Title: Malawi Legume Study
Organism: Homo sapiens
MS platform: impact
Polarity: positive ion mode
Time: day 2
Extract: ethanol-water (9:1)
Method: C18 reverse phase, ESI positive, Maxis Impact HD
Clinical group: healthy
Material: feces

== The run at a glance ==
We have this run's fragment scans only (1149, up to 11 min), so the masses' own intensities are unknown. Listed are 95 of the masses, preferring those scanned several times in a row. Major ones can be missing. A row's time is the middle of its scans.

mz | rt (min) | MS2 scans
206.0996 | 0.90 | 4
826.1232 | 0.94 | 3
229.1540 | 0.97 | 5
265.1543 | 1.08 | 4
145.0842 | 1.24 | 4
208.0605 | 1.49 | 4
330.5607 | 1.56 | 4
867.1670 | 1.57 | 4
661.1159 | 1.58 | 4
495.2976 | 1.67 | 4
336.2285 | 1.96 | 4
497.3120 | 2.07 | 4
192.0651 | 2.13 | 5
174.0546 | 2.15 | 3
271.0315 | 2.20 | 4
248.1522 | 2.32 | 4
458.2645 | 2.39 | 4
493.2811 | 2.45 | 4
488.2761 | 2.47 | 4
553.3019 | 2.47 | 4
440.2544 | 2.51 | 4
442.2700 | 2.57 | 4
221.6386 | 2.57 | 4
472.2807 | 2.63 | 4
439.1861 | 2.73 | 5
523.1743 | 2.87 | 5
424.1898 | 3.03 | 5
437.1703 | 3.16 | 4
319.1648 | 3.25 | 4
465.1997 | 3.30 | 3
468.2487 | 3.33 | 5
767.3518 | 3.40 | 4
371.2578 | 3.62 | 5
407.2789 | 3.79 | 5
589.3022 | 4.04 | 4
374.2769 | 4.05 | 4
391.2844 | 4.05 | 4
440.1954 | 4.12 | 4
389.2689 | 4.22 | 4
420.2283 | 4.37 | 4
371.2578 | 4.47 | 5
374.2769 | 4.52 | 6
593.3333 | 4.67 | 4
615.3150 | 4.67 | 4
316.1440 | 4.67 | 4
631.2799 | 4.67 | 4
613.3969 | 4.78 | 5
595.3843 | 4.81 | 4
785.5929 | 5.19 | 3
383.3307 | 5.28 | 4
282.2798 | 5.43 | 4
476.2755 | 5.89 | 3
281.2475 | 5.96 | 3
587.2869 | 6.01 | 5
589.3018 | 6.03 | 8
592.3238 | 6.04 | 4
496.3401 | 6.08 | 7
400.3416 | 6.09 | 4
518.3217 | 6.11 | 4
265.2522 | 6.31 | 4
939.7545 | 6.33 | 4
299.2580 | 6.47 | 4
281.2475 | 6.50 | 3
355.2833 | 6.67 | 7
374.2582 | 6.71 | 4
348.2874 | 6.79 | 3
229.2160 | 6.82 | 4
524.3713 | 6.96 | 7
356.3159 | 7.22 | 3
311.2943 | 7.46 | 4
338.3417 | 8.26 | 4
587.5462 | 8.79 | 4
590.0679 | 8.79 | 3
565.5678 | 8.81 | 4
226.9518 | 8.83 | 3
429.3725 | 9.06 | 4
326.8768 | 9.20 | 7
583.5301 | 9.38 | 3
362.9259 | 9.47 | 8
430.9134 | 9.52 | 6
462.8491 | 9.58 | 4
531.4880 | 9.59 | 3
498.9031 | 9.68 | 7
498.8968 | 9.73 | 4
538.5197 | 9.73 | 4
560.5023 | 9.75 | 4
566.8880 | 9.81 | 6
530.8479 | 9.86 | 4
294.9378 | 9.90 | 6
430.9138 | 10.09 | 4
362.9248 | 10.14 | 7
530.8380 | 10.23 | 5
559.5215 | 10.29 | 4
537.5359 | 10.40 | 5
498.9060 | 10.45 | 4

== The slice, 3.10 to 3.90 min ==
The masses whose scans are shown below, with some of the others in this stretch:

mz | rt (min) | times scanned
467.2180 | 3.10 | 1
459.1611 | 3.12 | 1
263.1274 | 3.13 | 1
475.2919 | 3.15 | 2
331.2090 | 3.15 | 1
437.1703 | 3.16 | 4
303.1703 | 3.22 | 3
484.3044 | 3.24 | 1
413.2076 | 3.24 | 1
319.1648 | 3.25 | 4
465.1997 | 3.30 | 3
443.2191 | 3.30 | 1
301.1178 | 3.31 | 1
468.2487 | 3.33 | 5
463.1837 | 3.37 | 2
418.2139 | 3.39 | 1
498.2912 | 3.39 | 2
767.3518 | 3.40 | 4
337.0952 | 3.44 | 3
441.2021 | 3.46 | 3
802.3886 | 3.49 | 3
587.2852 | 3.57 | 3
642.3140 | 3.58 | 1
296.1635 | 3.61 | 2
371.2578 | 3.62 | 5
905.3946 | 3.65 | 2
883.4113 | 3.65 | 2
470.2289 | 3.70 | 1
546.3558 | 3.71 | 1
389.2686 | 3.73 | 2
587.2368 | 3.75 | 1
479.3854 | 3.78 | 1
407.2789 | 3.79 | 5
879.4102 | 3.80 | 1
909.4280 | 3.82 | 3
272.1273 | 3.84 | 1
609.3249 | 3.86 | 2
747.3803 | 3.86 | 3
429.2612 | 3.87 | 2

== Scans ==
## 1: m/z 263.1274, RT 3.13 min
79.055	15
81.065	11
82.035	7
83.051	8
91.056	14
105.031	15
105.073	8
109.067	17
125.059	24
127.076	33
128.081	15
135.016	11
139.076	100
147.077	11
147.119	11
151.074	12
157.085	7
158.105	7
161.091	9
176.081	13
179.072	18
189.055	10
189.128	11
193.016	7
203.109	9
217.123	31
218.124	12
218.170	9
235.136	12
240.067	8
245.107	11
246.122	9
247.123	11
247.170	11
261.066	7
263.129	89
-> Ion formula C15H19O4+; adduct and structure open.
Assigned peaks: 263.129: precursor; 217.123: C14H17O2+ loss of CH2O2; 189.128: C13H17O+ loss of C2H2O3; 189.055: C11H9O3+ loss of C4H10O; 139.076: C8H11O2+ loss of C7H8O2; 127.076: C7H11O2+ loss of C8H8O2; 125.059: C7H9O2+ loss of C8H10O2; 79.055: C6H7+ loss of C9H12O4

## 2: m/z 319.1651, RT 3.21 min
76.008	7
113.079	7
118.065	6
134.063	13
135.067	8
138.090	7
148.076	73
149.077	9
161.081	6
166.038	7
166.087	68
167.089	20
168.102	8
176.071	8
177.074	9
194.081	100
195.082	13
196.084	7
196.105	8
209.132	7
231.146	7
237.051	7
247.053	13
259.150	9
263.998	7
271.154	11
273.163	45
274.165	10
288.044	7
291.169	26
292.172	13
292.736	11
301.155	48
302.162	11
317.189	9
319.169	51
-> Precursor loses H2O to 301.155, CO to 291.169. Formula candidates: C17H23N2O4+ 0.89. If right, neutral C17H22N2O4, [M+H]+. Under C17H23N2O4+: fragments: 301.155 C17H21N2O3+, 291.169 C16H23N2O3+, 209.132 C16H17+, 194.081 C10H12NO3+, 176.071 C10H10NO2+, 168.102 C9H14NO2+, 166.087 C9H12NO2+, 161.081 C7H13O4+, 148.076 C9H10NO+, 118.065 C8H8N+.

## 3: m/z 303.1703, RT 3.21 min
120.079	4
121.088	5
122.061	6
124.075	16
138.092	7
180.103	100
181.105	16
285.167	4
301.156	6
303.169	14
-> C17H23N2O3+; most likely C17H22N2O3 as [M+H]+. No structure assigned. A better scan would help confirm this.
Assigned peaks: 303.169: precursor; 180.103: C10H14NO2+ loss of C7H9NO; 138.092: C8H12NO+ loss of C9H11NO2; 124.075: C7H10NO+ loss of C10H13NO2

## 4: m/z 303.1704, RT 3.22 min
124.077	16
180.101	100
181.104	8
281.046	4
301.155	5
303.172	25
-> C17H23N2O3+; most likely C17H22N2O3 as [M+H]+. No structure assigned. A better scan would help confirm this.
Assigned peaks: 303.172: precursor; 180.101: C10H14NO2+ loss of C7H9NO; 124.077: C7H10NO+ loss of C10H13NO2

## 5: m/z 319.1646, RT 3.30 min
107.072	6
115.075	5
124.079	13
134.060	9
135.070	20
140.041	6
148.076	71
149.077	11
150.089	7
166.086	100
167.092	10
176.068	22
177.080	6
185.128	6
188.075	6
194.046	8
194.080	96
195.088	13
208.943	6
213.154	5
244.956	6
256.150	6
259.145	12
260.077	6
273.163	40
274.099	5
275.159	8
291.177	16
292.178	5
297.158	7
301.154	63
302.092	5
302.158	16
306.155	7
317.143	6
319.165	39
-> C17H23N2O4+; most likely C17H22N2O4 as [M+H]+. No structure assigned. A better scan would help confirm this.
Assigned peaks: 319.165: precursor; 301.154: C17H21N2O3+ loss of H2O; 259.145: C15H19N2O2+ loss of C2H4O2; 195.088: C10H13NO3+•; 194.046: C9H8NO4+ loss of C8H15N; 185.128: C9H17N2O2+ loss of C8H6O2; 166.086: C9H12NO2+ loss of C8H11NO2; 148.076: C9H10NO+ loss of C8H13NO3; 134.060: C8H8NO+ loss of C9H15NO3; 115.075: C6H11O2+
Candidates for C17H22N2O4 [M+H]+, with the chance of each: CCc1c(Cc2[nH]c(C(=O)O)c(C)c2CC)[nH]c(C(=O)O)c1C: 0.22; CCc1c(Cc2[nH]c(C(=O)O)c(CC)c2C)[nH]c(C(=O)O)c1C: 0.03; none of these: 0.75

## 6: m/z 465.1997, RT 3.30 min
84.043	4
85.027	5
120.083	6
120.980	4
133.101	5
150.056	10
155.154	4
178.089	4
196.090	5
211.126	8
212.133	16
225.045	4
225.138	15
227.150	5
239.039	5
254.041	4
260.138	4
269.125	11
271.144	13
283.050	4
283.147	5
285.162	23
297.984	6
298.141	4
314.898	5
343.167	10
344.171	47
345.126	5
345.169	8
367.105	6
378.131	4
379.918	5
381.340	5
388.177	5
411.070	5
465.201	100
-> Ion formula probably C24H30N2NaO6+. Another ion of the same compound would help confirm this.
Assigned peaks: 465.201: precursor; 388.177: C21H26NO6+ loss of C3H4NNa; 378.131: C20H21NNaO5+ loss of C4H9NO; 345.169: C20H25O5+ loss of C4H5N2NaO; 344.171: C17H25N2NaO4+•; 343.167: C22H24NaO2+ loss of C2H6N2O4; 298.141: C16H21NNaO3+ loss of C8H9NO3; 283.147: C22H19+; 271.144: C16H19N2O2+ loss of C8H11NaO4; 269.125: C14H18N2NaO2+ loss of C10H12O4; 225.138: C15H17N2+; 155.154: C9H19N2+; 133.101: C10H13+; 84.043: C2H7NNaO+

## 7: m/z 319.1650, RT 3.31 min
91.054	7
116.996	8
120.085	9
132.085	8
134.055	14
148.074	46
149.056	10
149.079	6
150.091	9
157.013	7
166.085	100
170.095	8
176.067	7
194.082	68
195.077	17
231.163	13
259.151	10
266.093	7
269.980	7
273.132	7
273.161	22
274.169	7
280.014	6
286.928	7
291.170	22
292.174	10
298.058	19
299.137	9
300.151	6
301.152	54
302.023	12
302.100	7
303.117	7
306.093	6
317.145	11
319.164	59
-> Ion formula probably C17H23N2O4+.
Assigned peaks: 319.164: precursor; 291.170: C16H23N2O3+ loss of CO; 195.077: C9H11N2O3+ loss of C8H12O; 194.082: C10H12NO3+ loss of C7H11NO; 166.085: C9H12NO2+ loss of C8H11NO2; 150.091: C9H12NO+ loss of C8H11NO3; 149.056: C4H9N2O4+ loss of C13H14; 91.054: C7H7+
Candidates for C17H22N2O4 [M+H]+, with the chance of each: CCc1c(Cc2[nH]c(C(=O)O)c(C)c2CC)[nH]c(C(=O)O)c1C: 0.14; none of these: 0.86

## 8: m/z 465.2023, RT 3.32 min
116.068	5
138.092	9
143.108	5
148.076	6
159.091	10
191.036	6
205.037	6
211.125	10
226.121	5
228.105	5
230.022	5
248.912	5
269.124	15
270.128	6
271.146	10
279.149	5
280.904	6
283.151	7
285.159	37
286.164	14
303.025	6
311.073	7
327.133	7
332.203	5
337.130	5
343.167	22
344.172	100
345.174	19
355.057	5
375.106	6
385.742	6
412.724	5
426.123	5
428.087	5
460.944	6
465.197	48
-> Low-mass fragments fit 159.091 C10H11N2+, 138.092 C8H12NO+.

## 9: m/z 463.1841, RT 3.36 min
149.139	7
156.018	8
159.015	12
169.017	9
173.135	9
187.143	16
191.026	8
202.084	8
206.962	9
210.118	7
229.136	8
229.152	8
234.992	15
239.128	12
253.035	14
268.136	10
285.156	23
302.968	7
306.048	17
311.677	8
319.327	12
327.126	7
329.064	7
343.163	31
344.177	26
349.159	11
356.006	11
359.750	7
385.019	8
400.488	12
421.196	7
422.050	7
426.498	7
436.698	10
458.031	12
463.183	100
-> Ion formula probably C24H28N2NaO6+. A better scan would help confirm this.

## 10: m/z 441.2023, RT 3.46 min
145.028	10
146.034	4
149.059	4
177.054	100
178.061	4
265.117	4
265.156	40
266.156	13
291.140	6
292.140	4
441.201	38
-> [M+H]+ of C24H28N2O6; probably Diferuloyl putrescine, COc1cc(C=CC(=O)NCCCCNC(=O)C=Cc2ccc(O)c(OC)c2)ccc1O or a near isomer.
Assigned peaks: 441.201: precursor; 177.054: C10H9O3+; 149.059: C9H9O2+; 145.028: C9H5O2+
Candidates for C24H28N2O6 [M+H]+, with the chance of each: Diferuloyl putrescine, COc1cc(C=CC(=O)NCCCCNC(=O)C=Cc2ccc(O)c(OC)c2)ccc1O: 0.45; COc1ccc(C=CC(=O)NCCCCNC(=O)C=Cc2ccc(OC)c(O)c2)cc1O: 0.09; none of these: 0.46

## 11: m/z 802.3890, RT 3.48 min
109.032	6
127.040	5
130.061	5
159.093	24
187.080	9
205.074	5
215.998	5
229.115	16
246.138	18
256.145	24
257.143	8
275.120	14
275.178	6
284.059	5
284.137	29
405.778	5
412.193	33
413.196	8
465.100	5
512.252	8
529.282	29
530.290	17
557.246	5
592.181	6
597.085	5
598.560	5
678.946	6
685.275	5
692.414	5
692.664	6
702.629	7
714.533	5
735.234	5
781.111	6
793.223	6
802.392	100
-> C40H52N9O9+; most likely C40H51N9O9 as [M+H]+. No structure assigned. A better scan would help confirm this.
Assigned peaks: 802.392: precursor; 592.181: C27H26N7O9+; 557.246: C25H33N8O7+; 465.100: C15H15N9O9+•; 412.193: C16H26N7O6+; 284.137: C12H14N9+; 275.178: C21H23+; 205.074: C11H11NO3+•; 130.061: C4H8N3O2+

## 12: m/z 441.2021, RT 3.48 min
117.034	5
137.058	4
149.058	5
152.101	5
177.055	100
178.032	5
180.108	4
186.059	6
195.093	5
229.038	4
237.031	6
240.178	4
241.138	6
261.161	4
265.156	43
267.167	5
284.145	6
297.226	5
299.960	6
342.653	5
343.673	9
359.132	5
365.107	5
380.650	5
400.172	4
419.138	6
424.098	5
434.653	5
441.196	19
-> [M+H]+ of C24H28N2O6; probably Diferuloyl putrescine, COc1cc(C=CC(=O)NCCCCNC(=O)C=Cc2ccc(O)c(OC)c2)ccc1O or a near isomer.
Assigned peaks: 177.055: C10H9O3+; 117.034: C8H5O+
Candidates for C24H28N2O6 [M+H]+, with the chance of each: Diferuloyl putrescine, COc1cc(C=CC(=O)NCCCCNC(=O)C=Cc2ccc(O)c(OC)c2)ccc1O: 0.45; COc1ccc(C=CC(=O)NCCCCNC(=O)C=Cc2ccc(OC)c(O)c2)cc1O: 0.10; none of these: 0.45

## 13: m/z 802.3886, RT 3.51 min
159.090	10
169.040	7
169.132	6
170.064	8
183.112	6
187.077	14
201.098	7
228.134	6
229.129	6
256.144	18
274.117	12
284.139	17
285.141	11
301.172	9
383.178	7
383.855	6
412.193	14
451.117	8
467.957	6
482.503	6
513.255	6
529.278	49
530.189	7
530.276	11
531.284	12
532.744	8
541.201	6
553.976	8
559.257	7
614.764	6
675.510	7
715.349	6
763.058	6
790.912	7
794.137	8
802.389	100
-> C40H52N9O9+; most likely C40H51N9O9 as [M+H]+. No structure assigned. A better scan would help confirm this.
Assigned peaks: 802.389: precursor; 541.201: C23H27N9O7+•; 412.193: C16H26N7O6+; 301.172: C9H25N4O7+; 284.139: C16H18N3O2+; 256.144: C15H18N3O+; 229.129: C9H17N4O3+; 228.134: C10H18N3O3+; 201.098: C7H13N4O3+; 183.112: C9H15N2O2+
Candidates for C40H51N9O9 [M+H]+, with the chance of each: CC(C)C(NC(=O)C(CCC(N)=O)NC(=O)C(Cc1c[nH]c2ccccc12)NC(=O)C1CCCN1C(=O)C(Cc1c[nH]c2ccccc12)NC(=O)C(N)CO)C(=O)O (in silico): 0.14; none of these: 0.86

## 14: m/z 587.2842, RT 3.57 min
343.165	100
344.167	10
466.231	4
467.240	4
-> C33H39N4O6+; most likely C33H38N4O6 as [M+H]+. No structure assigned. Class: Tetrapyrroles and derivatives.
Assigned peaks: 343.165: C19H23N2O4+
Candidates for C33H38N4O6 [M+H]+, with the chance of each: C=CC1=C(C)C(Cc2[nH]c(C=C3N=C(CC4NC(=O)C(C)=C4C=C)C(C)=C3CCC(=O)O)c(CCC(=O)O)c2C)NC1=O (in silico): 0.13; none of these: 0.87

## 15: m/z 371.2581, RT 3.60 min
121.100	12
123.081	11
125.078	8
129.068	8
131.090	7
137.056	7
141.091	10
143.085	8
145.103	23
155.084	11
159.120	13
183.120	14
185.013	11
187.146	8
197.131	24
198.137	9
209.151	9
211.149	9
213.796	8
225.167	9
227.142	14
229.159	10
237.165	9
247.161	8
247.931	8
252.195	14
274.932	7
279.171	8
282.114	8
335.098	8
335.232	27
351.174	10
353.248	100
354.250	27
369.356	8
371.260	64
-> Ion formula C24H35O3+; adduct and structure open.

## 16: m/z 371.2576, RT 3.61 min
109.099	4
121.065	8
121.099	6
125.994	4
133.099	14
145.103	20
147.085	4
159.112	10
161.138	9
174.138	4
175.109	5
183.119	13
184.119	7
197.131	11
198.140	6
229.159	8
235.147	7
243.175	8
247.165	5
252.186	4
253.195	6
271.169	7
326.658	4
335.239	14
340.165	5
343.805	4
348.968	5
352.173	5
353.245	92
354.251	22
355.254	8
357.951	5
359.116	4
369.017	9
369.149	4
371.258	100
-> Ion formula probably C24H35O3+.

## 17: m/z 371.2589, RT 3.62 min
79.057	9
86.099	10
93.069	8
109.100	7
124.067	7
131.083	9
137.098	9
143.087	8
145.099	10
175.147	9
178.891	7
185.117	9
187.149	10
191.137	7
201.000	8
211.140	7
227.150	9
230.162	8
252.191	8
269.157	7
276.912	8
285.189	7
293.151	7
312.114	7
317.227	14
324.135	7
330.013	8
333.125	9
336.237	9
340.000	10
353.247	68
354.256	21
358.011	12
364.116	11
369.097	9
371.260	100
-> Ion formula C24H35O3+; adduct and structure open. A better scan would help confirm this.

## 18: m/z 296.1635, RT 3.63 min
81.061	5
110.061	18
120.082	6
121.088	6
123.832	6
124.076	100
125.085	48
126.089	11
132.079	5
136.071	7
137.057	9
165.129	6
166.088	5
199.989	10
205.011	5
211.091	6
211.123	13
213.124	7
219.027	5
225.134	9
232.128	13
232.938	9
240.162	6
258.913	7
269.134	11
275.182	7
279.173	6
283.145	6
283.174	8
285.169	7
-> Ion formula probably C19H22NO2+. A better scan would help confirm this.

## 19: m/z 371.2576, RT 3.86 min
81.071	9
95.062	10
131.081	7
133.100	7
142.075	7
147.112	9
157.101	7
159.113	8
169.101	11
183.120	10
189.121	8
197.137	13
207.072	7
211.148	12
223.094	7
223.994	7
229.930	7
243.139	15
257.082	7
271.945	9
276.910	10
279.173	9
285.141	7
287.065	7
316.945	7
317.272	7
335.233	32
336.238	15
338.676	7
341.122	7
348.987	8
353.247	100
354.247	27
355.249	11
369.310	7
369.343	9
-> Ion formula C24H35O3+; adduct and structure open.
Assigned peaks: 353.247: C24H33O2+ loss of H2O; 243.139: C16H19O2+ loss of C8H16O; 211.148: C16H19+ loss of C8H16O3; 169.101: C13H13+; 157.101: C12H13+; 81.071: C6H9+

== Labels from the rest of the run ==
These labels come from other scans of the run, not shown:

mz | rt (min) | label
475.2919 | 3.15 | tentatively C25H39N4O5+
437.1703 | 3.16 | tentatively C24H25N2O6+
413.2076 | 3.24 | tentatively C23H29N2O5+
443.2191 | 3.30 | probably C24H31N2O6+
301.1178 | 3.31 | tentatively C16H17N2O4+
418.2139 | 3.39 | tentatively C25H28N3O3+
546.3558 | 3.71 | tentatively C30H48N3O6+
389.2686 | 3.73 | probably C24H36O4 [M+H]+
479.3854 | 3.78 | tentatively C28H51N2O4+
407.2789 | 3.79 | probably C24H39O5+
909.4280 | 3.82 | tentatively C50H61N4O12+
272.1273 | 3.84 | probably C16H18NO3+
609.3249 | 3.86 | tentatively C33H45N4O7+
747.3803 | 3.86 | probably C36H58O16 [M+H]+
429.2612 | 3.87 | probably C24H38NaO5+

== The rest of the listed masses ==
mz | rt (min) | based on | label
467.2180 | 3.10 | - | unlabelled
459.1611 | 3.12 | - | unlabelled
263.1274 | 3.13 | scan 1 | C15H19O4+
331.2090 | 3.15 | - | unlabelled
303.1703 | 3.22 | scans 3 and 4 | probably C17H22N2O3 [M+H]+
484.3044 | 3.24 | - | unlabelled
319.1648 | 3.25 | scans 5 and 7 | probably C17H22N2O4 [M+H]+
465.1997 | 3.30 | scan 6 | tentatively C24H30N2NaO6+
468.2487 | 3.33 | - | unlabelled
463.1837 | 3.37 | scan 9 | tentatively C24H28N2NaO6+
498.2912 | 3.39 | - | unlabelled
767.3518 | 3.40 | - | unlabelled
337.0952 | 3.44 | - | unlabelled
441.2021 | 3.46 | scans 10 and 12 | likely Diferuloyl putrescine or an isomer, C24H28N2O6 [M+H]+
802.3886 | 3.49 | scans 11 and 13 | probably C40H51N9O9 [M+H]+
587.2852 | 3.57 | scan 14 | probably C33H38N4O6 [M+H]+
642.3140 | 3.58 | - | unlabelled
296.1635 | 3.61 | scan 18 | tentatively C19H22NO2+
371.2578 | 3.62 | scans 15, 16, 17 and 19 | probably C24H35O3+
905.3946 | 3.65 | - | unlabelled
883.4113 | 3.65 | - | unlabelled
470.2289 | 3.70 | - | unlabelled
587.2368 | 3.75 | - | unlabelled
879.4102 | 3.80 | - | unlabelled